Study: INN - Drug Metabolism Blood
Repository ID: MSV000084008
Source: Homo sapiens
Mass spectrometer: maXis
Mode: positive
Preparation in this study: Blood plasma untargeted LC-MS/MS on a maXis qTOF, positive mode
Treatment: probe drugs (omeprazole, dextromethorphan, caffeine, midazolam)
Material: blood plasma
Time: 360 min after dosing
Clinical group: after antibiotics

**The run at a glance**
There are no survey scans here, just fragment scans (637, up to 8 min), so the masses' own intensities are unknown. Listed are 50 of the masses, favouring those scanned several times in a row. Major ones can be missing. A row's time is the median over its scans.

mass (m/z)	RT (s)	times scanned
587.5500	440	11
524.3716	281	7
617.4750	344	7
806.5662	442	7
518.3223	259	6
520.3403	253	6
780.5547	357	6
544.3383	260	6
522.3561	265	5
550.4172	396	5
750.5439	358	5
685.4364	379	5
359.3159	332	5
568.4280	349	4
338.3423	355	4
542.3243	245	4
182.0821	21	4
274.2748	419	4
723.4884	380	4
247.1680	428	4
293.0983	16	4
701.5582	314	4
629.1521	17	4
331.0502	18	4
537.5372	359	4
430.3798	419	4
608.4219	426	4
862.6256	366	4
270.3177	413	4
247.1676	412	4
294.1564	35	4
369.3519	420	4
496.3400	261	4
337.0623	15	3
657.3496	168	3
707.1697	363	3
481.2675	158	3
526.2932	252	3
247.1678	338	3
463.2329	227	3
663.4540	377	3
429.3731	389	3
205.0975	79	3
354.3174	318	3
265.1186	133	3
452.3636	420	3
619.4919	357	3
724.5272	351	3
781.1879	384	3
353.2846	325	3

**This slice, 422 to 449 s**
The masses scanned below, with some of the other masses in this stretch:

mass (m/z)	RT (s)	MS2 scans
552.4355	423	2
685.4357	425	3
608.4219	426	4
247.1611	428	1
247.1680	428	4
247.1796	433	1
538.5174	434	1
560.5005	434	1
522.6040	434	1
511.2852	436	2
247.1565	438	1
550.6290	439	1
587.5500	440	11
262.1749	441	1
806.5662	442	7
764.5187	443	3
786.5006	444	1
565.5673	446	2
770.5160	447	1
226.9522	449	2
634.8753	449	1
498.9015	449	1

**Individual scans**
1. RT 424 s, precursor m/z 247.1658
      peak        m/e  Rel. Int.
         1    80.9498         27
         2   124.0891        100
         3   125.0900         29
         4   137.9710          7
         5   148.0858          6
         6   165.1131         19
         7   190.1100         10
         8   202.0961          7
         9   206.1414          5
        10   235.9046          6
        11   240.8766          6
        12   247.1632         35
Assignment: The ion is C12H19N6+. A better scan would help confirm this. Much of the strong signal is not assigned to this ion.

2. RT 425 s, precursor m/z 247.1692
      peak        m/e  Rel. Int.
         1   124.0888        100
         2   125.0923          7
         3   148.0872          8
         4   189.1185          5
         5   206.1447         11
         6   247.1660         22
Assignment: Tentative composition C16H23O2+. A better scan would help confirm this. (p = 0.71)

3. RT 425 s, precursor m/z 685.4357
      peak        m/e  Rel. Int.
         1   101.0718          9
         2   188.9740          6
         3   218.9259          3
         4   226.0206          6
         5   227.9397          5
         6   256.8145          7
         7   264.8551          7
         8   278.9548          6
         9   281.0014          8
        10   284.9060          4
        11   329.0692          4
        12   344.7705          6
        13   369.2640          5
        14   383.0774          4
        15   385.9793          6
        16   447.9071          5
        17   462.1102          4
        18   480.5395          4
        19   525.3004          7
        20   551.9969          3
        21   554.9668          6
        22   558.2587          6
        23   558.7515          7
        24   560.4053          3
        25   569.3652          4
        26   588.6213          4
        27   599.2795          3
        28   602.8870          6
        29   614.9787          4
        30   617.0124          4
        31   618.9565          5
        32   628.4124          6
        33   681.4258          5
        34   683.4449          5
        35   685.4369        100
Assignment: Likely siloxane background ion. A better scan would help confirm this. (p = 0.93)

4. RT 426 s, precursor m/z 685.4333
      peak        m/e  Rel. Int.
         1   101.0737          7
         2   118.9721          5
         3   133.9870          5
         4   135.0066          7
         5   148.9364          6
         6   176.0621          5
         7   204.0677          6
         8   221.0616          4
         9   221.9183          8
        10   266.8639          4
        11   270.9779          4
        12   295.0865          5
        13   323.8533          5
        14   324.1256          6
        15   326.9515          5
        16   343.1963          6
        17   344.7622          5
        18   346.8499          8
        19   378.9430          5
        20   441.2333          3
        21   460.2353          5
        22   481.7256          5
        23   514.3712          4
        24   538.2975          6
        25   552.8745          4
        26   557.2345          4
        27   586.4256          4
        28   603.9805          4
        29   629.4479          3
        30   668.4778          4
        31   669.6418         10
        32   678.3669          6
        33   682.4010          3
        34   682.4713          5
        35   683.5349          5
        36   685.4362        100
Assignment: Likely siloxane background ion. A better scan would help confirm this. (p = 0.84)

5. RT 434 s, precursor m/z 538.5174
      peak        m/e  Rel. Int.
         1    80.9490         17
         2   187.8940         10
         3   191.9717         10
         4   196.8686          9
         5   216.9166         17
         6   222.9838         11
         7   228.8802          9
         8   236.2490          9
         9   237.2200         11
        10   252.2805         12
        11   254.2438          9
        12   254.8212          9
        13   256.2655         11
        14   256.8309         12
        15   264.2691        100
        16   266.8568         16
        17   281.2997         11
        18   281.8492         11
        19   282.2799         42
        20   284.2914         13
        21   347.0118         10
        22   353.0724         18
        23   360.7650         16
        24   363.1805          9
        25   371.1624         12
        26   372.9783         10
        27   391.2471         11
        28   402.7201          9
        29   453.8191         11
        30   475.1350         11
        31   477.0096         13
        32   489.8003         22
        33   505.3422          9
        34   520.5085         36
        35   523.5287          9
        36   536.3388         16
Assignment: Lipid: Cer 18:1;O2/16:0 (C34H67NO3, [M+H]+).
Assigned peaks: m/z 256.2655 C16H34NO+; m/z 264.2691 C18H34N+; m/z 282.2799 C18H36NO+

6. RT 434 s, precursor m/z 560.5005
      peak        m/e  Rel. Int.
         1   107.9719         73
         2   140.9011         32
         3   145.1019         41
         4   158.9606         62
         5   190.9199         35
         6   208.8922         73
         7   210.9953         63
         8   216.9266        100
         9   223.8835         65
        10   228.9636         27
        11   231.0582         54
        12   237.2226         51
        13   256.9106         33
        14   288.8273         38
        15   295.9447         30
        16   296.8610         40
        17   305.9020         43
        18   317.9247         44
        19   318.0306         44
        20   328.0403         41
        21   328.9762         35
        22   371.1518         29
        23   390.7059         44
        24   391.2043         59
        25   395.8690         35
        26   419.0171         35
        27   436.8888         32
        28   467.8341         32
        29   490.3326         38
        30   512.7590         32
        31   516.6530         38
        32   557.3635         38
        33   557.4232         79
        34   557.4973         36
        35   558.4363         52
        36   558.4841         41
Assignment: Comes out with scan 5, and together they fit one molecule, C34H67NO3, as [M+H]+ there and [M+Na]+ here. The ion is then C34H67NNaO3+.

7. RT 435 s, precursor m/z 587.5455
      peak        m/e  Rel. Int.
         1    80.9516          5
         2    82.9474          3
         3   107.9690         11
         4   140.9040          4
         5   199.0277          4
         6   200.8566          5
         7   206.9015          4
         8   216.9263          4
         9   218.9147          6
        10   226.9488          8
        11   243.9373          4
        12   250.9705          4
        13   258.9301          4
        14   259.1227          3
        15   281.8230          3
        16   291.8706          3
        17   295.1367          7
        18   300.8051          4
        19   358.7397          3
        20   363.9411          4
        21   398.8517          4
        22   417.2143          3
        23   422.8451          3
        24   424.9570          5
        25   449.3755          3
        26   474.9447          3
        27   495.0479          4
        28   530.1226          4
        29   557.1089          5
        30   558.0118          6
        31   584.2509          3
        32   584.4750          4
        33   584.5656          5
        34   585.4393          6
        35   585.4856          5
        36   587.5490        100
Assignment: Likely inorganic or metal-containing ion. (p = 0.65)

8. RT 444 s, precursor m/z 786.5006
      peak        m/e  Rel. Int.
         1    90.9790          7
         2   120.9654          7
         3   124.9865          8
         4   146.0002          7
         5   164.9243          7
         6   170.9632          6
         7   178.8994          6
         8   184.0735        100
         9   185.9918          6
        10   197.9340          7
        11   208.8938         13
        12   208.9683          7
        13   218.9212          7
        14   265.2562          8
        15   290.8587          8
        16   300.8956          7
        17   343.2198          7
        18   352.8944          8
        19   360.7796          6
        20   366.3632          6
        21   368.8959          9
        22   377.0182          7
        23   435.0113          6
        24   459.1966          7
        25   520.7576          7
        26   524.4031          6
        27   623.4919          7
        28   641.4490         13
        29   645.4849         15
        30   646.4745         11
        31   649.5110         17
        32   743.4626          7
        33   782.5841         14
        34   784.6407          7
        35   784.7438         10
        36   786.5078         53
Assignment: The ion is C43H74NNaO8P+. (p = 0.90). Likely class: Glycerophospholipids. Another ion of the same compound would help confirm this.
Assigned peaks: m/z 90.9790 C3NaO2+; m/z 146.0002 C4H5NO3P+; m/z 743.4626 C41H69NaO8P+ loss of C2H5N; m/z 786.5078 C43H74NNaO8P+ (precursor)

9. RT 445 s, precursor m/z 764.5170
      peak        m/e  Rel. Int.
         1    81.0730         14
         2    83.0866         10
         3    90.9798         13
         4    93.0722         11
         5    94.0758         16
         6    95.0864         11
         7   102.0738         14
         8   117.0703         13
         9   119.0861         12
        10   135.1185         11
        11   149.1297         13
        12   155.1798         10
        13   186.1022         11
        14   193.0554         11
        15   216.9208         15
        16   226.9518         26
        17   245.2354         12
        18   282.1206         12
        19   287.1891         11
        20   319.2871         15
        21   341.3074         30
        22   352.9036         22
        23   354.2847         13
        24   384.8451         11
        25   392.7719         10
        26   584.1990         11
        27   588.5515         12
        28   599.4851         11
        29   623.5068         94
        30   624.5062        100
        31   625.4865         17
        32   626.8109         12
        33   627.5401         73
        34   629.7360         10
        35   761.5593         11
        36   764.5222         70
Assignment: Fragments with one fitting formula: 155.1798 C11H23+, 119.0861 C9H11+, 117.0703 C9H9+, 95.0864 C7H11+, 83.0866 C6H11+.

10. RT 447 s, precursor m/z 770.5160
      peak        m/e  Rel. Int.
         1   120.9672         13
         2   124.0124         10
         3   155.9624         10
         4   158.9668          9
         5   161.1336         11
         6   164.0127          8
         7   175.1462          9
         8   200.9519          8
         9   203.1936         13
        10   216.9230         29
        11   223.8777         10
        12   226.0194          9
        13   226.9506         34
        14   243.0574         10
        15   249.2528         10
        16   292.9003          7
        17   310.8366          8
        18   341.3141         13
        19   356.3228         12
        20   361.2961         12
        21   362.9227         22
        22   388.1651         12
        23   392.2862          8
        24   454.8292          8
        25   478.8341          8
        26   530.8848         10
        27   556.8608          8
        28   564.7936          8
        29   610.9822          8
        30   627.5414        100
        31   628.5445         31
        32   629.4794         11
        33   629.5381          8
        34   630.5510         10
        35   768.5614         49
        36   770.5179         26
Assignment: Fragments with one fitting formula: 161.1336 C12H17+.

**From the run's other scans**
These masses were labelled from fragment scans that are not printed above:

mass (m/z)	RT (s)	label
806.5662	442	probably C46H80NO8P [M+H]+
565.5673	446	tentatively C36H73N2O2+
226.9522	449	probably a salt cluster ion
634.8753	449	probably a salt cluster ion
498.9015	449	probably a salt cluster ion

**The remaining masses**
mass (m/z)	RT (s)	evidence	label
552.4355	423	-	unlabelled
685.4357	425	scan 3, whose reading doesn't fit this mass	unlabelled
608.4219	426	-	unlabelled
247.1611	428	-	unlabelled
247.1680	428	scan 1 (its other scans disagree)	probably C12H19N6+ (the spectrum may be mixed)
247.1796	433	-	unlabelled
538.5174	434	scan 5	Cer 18:1;O2/16:0, C34H67NO3 [M+H]+
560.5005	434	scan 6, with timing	probably [M+Na]+ of the molecule that gives 538.5174 (Cer 18:1;O2/16:0)
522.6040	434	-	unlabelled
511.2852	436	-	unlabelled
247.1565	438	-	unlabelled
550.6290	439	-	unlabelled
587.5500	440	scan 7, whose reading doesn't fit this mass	unlabelled
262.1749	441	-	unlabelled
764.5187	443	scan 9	unlabelled
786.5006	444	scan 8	probably C43H74NNaO8P+
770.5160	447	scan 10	unlabelled

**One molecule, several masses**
- At 434 s, 2 masses probably come from one molecule, Cer 18:1;O2/16:0 (C34H67NO3): 538.5174 [M+H]+ and 560.5005 [M+Na]+.